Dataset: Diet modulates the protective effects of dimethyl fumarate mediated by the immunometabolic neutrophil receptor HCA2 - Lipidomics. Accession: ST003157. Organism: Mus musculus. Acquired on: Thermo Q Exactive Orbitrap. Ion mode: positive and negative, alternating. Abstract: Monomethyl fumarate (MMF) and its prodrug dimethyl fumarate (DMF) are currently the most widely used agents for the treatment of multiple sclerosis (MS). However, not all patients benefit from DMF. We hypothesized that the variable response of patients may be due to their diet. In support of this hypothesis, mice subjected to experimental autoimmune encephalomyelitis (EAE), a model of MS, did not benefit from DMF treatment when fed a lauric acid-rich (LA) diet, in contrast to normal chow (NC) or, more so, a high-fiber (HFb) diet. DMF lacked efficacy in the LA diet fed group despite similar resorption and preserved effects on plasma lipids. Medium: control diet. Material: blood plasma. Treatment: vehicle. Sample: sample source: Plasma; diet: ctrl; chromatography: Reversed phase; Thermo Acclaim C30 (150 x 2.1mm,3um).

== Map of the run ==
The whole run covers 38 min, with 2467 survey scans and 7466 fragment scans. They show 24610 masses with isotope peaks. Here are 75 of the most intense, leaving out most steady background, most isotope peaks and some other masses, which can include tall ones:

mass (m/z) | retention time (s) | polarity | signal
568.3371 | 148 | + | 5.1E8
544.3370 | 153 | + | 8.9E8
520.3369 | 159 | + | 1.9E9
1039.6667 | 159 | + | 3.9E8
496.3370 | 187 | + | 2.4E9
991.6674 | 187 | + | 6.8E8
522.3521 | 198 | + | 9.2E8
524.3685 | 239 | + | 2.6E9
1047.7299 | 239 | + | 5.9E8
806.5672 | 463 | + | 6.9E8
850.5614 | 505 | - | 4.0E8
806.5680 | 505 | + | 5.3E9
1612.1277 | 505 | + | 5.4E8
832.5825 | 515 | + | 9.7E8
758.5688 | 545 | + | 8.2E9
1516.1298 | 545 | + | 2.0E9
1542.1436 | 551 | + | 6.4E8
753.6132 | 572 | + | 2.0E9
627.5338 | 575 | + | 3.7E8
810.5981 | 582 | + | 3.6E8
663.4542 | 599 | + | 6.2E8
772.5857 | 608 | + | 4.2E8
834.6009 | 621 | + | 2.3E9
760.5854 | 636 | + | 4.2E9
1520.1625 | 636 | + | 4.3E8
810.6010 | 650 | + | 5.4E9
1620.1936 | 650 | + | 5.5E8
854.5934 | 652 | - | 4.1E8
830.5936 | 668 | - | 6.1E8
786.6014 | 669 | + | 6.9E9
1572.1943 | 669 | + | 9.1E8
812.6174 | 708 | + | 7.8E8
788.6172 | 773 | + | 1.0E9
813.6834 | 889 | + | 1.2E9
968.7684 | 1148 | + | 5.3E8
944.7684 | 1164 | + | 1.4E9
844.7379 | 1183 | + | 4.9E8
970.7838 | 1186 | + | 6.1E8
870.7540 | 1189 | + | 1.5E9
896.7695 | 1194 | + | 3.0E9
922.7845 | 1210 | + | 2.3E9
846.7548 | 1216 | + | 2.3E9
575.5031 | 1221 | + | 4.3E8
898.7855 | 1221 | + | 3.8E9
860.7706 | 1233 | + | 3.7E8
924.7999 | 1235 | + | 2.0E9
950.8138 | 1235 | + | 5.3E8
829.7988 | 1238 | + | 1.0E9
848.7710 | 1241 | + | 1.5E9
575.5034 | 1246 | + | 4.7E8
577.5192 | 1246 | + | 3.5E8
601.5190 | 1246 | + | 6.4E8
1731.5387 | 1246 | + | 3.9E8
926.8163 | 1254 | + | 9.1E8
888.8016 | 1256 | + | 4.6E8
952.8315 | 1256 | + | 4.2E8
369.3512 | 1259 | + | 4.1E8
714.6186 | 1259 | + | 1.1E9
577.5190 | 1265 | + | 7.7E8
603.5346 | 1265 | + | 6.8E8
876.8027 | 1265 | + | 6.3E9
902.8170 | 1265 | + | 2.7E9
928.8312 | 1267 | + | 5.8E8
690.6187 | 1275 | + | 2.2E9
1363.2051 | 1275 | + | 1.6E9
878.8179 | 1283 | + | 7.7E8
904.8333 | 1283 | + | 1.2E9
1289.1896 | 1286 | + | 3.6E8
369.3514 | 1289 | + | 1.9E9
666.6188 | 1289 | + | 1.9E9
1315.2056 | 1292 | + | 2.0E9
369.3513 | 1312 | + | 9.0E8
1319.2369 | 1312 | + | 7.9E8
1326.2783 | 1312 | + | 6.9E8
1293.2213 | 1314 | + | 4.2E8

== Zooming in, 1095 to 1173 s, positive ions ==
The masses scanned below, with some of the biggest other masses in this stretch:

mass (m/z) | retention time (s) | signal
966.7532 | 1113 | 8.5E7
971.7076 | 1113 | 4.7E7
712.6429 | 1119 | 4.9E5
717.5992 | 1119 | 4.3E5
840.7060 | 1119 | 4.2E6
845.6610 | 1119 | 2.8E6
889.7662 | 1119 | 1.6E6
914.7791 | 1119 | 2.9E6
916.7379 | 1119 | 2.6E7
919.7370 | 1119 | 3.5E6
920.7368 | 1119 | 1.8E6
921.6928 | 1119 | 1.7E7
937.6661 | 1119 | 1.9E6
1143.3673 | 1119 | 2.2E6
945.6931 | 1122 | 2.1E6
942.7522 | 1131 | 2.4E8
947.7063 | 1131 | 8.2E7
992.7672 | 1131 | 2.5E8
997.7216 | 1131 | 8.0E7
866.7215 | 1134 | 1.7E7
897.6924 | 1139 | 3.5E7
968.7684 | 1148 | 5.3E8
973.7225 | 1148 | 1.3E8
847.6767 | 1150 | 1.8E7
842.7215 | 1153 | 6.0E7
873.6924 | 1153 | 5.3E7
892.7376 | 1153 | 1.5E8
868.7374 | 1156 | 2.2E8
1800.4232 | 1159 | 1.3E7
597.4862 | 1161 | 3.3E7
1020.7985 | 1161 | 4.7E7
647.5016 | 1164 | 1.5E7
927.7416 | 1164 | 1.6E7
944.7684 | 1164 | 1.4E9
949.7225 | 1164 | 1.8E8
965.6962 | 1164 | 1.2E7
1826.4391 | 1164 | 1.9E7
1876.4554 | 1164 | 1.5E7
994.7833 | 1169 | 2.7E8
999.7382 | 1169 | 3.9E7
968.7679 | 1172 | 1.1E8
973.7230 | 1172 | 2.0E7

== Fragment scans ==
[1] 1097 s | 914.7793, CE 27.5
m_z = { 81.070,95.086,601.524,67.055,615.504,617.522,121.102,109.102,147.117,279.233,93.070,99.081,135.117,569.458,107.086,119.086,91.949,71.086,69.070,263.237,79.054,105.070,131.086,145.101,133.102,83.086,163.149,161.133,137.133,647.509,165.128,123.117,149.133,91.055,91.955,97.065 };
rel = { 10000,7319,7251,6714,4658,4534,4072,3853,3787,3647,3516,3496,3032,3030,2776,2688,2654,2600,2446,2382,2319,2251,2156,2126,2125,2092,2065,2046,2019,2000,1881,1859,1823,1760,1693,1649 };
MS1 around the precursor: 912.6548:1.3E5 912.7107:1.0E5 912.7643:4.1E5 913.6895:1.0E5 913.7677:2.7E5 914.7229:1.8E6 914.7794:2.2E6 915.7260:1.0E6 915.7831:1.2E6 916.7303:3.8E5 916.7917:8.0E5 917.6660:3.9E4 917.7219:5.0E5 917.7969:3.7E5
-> The ion is C57H104NO7+. Likely class: Glycerolipids.
Peak assignments: 615.504: C39H67O5+ | 601.524: C39H69O4+ | 569.458: C37H61O4+ | 279.233: C18H31O2+ | 263.237: C18H31O+ | 165.128: C11H17O+ | 163.149: C12H19+ | 161.133: C12H17+ | 149.133: C11H17+ | 147.117: C11H15+ | 145.101: C11H13+ | 137.133: C10H17+ | 135.117: C10H15+ | 133.102: C10H13+ | 131.086: C10H11+ | 123.117: C9H15+ | 121.102: C9H13+ | 119.086: C9H11+ | 109.102: C8H13+ | 107.086: C8H11+ | 105.070: C8H9+ | 99.081: C6H11O+ | 97.065: C6H9O+ | 95.086: C7H11+ | 93.070: C7H9+ | 91.055: C7H7+ | 83.086: C6H11+ | 81.070: C6H9+ | 79.054: C6H7+ | 71.086: C5H11+ | 69.070: C5H9+ | 67.055: C5H7+

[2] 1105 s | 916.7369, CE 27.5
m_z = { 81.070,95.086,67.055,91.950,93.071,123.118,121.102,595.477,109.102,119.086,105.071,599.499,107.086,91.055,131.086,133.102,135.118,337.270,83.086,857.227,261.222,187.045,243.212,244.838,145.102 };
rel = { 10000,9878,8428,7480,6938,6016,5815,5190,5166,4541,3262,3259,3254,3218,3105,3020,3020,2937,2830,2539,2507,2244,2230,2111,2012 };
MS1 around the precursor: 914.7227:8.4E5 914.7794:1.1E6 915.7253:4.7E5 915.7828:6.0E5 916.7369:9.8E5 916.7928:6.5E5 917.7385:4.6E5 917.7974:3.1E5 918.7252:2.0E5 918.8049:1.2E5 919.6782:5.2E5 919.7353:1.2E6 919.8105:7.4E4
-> Ion formula probably C59H98NO6+.
Peak assignments: 261.222: C18H29O+ | 243.212: C18H27+ | 145.102: C11H13+ | 135.118: C10H15+ | 133.102: C10H13+ | 131.086: C10H11+ | 123.118: C9H15+ | 121.102: C9H13+ | 119.086: C9H11+ | 109.102: C8H13+ | 107.086: C8H11+ | 105.071: C8H9+ | 95.086: C7H11+ | 93.071: C7H9+ | 91.055: C7H7+ | 83.086: C6H11+ | 81.070: C6H9+ | 67.055: C5H7+

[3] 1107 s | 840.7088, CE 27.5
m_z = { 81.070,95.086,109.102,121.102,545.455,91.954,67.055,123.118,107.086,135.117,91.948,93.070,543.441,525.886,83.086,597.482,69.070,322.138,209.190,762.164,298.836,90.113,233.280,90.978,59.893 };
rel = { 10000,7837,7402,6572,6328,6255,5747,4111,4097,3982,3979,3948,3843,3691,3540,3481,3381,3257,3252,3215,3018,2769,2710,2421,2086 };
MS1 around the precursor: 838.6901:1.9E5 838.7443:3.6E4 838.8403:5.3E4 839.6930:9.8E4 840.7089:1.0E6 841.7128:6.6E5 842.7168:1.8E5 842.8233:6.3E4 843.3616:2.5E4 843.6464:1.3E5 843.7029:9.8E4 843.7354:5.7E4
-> Ion formula probably C53H94NO6+.
Peak assignments: 545.455: C35H61O4+ | 543.441: C35H59O4+ | 209.190: C14H25O+ | 135.117: C10H15+ | 123.118: C9H15+ | 121.102: C9H13+ | 109.102: C8H13+ | 107.086: C8H11+ | 95.086: C7H11+ | 93.070: C7H9+ | 83.086: C6H11+ | 81.070: C6H9+ | 69.070: C5H9+ | 67.055: C5H7+

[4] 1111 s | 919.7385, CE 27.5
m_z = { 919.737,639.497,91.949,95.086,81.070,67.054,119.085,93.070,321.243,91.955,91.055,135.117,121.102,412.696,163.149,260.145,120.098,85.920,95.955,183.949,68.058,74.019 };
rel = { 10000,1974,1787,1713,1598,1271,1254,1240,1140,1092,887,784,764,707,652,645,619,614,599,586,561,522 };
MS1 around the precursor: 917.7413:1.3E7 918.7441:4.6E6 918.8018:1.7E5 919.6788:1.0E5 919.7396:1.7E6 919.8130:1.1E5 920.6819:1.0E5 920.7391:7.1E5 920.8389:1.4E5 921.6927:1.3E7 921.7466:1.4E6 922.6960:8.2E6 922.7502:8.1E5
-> Ion formula probably C57H100NaO7+.
Peak assignments: 919.737: precursor | 163.149: C12H19+ | 135.117: C10H15+ | 121.102: C9H13+ | 119.085: C9H11+ | 95.086: C7H11+ | 93.070: C7H9+ | 91.055: C7H7+ | 81.070: C6H9+ | 67.054: C5H7+

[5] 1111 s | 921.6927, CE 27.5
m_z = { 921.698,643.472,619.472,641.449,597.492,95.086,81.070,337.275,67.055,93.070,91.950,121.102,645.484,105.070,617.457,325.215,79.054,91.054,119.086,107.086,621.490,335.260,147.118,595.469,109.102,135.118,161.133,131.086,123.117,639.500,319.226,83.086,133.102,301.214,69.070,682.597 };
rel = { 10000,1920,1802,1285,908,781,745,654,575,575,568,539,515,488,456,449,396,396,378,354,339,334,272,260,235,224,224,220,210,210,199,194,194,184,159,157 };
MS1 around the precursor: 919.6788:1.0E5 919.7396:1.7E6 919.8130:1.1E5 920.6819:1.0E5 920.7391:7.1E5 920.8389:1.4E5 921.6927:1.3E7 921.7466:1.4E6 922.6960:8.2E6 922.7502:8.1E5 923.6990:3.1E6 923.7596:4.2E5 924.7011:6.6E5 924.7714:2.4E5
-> Comes out with scan 2, and together they fit one molecule, C59H94O6, as [M+NH4]+ there and [M+Na]+ here. So this ion is probably C59H94NaO6+.
Peak assignments: 921.698: precursor | 645.484: C41H66NaO4+ | 597.492: C39H65O4+ | 595.469: C37H64NaO4+ | 335.260: C21H35O3+ | 301.214: C18H30NaO2+ | 161.133: C12H17+ | 147.118: C11H15+ | 135.118: C10H15+ | 133.102: C10H13+ | 131.086: C10H11+ | 123.117: C9H15+ | 121.102: C9H13+ | 119.086: C9H11+ | 109.102: C8H13+ | 107.086: C8H11+ | 105.070: C8H9+ | 95.086: C7H11+ | 93.070: C7H9+ | 91.054: C7H7+ | 83.086: C6H11+ | 81.070: C6H9+ | 79.054: C6H7+ | 69.070: C5H9+ | 67.055: C5H7+

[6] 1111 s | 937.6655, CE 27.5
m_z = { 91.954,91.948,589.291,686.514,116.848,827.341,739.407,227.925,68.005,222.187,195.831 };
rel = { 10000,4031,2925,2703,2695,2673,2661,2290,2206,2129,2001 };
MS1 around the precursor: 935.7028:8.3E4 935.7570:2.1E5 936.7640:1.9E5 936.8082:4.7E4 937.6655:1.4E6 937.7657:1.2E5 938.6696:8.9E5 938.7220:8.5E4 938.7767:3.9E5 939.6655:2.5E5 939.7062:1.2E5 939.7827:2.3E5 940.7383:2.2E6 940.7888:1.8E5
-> Appears at about the same time as scan 2, and together they fit one molecule, C59H94O6, as [M+NH4]+ there and [M+K]+ here. So this ion is probably C59H94KO6+.

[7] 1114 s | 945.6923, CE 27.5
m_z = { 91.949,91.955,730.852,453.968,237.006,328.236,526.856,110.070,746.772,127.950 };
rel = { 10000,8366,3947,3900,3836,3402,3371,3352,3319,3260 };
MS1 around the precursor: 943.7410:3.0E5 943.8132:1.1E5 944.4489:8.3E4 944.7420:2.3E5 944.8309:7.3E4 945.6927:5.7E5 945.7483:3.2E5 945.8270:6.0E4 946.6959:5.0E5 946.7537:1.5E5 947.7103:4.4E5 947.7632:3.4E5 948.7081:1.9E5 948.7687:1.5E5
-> The ion is C61H94NaO6+. This ion alone may not settle the call. Much of the strong signal is not assigned to this ion.

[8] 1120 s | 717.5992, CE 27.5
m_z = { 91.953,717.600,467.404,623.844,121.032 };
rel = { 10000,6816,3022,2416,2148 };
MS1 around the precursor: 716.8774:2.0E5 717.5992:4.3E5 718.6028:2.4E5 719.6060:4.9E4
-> The ion is C43H82NaO6+. A better scan would help confirm this. Much of the strong signal is not assigned to this ion.

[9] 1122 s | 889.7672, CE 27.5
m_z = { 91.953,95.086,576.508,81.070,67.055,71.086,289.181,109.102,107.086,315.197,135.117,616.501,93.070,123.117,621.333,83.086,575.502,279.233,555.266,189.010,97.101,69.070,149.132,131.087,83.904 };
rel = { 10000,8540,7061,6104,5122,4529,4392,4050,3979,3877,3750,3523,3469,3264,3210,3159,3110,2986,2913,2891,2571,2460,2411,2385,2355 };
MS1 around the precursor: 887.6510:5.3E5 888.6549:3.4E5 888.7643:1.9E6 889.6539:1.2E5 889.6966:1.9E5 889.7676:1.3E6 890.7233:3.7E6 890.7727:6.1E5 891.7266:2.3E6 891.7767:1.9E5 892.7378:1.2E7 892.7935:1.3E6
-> The ion is C55H102NO7+. Likely class: Glycerolipids. What was isolated is the M+1 isotope of that ion.

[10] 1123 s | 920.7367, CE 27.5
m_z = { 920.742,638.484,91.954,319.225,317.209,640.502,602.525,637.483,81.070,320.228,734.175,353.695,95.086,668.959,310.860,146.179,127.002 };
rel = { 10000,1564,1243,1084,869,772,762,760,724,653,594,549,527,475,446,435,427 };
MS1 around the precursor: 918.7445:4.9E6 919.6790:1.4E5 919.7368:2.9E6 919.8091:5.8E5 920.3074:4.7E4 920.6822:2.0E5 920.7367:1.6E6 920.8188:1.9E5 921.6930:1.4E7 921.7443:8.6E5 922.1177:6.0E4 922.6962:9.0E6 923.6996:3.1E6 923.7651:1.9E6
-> The ion is C57H100NaO7+. What was isolated is the M+1 isotope of that ion.

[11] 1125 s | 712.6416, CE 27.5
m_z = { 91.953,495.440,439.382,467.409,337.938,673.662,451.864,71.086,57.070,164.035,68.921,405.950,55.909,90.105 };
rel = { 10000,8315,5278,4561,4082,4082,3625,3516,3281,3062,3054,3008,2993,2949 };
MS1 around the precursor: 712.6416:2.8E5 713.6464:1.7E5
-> The ion is C43H86NO6+. A better scan would help confirm this. Much of the strong signal is not assigned to this ion.

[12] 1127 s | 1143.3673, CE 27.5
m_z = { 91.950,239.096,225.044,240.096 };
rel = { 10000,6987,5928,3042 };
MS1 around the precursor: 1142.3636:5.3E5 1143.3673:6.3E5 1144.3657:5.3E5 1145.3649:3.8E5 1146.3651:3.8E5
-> Reads as siloxane background ion. A better scan would help confirm this.

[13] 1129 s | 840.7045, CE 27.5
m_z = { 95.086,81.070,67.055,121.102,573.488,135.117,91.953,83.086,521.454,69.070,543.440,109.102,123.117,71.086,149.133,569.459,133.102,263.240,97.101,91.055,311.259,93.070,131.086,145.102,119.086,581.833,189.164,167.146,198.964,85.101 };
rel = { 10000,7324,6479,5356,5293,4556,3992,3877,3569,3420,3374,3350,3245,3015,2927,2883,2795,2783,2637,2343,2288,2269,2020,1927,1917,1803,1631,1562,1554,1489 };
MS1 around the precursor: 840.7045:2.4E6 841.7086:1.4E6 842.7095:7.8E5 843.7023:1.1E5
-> triacylglycerol; TG 50:6; C53H90O6; [M+NH4]+. Sum composition; the individual chains are not resolved.
Peak assignments: 573.488: C37H65O4+ | 569.459: C37H61O4+ | 543.440: C35H59O4+ | 311.259: C19H35O3+ | 263.240: C18H31O+ | 189.164: C14H21+ | 149.133: C11H17+ | 145.102: C11H13+ | 135.117: C10H15+ | 133.102: C10H13+ | 131.086: C10H11+ | 123.117: C9H15+ | 121.102: C9H13+ | 119.086: C9H11+ | 109.102: C8H13+ | 97.101: C7H13+ | 95.086: C7H11+ | 93.070: C7H9+ | 91.055: C7H7+ | 85.101: C6H13+ | 83.086: C6H11+ | 81.070: C6H9+ | 71.086: C5H11+ | 69.070: C5H9+ | 67.055: C5H7+

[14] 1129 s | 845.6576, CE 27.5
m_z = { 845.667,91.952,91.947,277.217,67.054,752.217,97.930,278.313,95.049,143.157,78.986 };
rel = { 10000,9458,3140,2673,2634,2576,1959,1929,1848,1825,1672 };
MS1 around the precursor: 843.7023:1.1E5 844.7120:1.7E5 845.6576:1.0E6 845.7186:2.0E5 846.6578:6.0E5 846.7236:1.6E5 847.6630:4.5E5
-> Comes out with scan 13, and together they fit one molecule, C53H90O6, as [M+NH4]+ there and [M+Na]+ here. That would make the ion C53H90NaO6+.

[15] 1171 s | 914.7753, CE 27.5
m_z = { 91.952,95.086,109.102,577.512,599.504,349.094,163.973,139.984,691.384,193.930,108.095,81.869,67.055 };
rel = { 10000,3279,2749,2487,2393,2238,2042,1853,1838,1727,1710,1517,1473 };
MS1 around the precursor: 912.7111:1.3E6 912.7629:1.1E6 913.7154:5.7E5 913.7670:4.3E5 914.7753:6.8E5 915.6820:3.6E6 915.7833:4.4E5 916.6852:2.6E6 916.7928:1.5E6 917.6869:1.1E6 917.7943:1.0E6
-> Ion formula probably C55H105NNaO7+. This ion alone may not settle the call.

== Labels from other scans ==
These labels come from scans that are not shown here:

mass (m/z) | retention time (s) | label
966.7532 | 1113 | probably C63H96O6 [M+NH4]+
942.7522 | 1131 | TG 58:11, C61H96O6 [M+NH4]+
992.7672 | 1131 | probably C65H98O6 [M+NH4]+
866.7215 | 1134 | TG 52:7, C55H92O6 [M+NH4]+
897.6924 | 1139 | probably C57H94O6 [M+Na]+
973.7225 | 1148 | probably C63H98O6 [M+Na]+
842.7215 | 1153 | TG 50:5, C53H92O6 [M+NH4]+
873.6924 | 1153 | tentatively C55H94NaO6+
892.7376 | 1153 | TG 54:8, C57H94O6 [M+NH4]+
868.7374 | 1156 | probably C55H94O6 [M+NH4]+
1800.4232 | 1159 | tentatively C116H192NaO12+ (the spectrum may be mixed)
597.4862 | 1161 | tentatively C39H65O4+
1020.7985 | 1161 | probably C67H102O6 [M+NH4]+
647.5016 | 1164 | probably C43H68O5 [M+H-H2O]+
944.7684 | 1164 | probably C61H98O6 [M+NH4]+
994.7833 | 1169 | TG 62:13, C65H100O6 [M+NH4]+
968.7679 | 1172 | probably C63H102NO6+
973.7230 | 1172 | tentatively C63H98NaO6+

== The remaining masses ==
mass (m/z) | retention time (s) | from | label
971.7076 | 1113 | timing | probably [M+Na]+ of the molecule that gives 966.7532 (C63H96O6)
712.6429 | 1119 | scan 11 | probably C43H86NO6+ (the spectrum may be mixed)
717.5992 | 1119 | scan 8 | probably C43H82NaO6+ (the spectrum may be mixed)
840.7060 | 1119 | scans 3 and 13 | TG 50:6, C53H90O6 [M+NH4]+
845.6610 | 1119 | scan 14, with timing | probably [M+Na]+ of the molecule that gives 840.7060 (TG 50:6)
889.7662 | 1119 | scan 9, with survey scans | probably an isotope peak of 888.7632
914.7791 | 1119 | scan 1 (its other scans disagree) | C57H104NO7+
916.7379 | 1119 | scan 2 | tentatively C59H98NO6+, which with 921.6928 and 937.6661 fits [M+NH4]+ of C59H94O6
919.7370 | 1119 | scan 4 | tentatively C57H100NaO7+
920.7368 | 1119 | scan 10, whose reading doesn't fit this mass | not assigned
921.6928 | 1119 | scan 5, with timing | probably [M+Na]+ of the molecule that gives 916.7379 (tentatively C59H94O6)
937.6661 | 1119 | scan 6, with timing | probably [M+K]+ of the molecule that gives 916.7379 (tentatively C59H94O6)
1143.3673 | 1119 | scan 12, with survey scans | probably an isotope peak of 1142.3657
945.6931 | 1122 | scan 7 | probably C61H94NaO6+ (the spectrum may be mixed)
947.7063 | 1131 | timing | probably [M+Na]+ of the molecule that gives 942.7522 (TG 58:11)
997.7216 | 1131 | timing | probably [M+Na]+ of the molecule that gives 992.7672 (C65H98O6)
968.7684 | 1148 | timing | probably [M+NH4]+ of the molecule that gives 973.7225 (C63H98O6)
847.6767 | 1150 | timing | probably [M+Na]+ of the molecule that gives 842.7215 (TG 50:5)
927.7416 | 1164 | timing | probably [M+H]+ of the molecule that gives 944.7684 (C61H98O6)
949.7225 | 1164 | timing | probably [M+Na]+ of the molecule that gives 944.7684 (C61H98O6)
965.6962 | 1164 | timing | probably [M+K]+ of the molecule that gives 944.7684 (C61H98O6)
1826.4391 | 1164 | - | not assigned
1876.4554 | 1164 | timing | probably [2M+Na]+ of the molecule that gives 944.7684 (C61H98O6)
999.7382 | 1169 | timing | probably [M+Na]+ of the molecule that gives 994.7833 (TG 62:13)

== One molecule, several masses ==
- At 1113 s, 2 masses probably come from one molecule, C63H96O6: 966.7532 [M+NH4]+ and 971.7076 [M+Na]+.
- At 1119 s, 2 masses probably come from one molecule, TG 50:6 (C53H90O6): 840.7060 [M+NH4]+ and 845.6610 [M+Na]+.
- At 1119 s, 3 masses probably come from one molecule, C59H94O6: 916.7379 [M+NH4]+, 921.6928 [M+Na]+ and 937.6661 [M+K]+.
- At 1131 s, 2 masses probably come from one molecule, TG 58:11 (C61H96O6): 942.7522 [M+NH4]+ and 947.7063 [M+Na]+.
- At 1131 s, 2 masses probably come from one molecule, C65H98O6: 992.7672 [M+NH4]+ and 997.7216 [M+Na]+.
- At 1148 s, 2 masses probably come from one molecule, C63H98O6: 973.7225 [M+Na]+ and 968.7684 [M+NH4]+.
- At 1153 s, 2 masses probably come from one molecule, TG 50:5 (C53H92O6): 842.7215 [M+NH4]+ and 847.6767 [M+Na]+.
- At 1164 s, 5 masses probably come from one molecule, C61H98O6: 944.7684 [M+NH4]+, 927.7416 [M+H]+, 949.7225 [M+Na]+, 965.6962 [M+K]+ and 1876.4554 [2M+Na]+.
- At 1169 s, 2 masses probably come from one molecule, TG 62:13 (C65H100O6): 994.7833 [M+NH4]+ and 999.7382 [M+Na]+.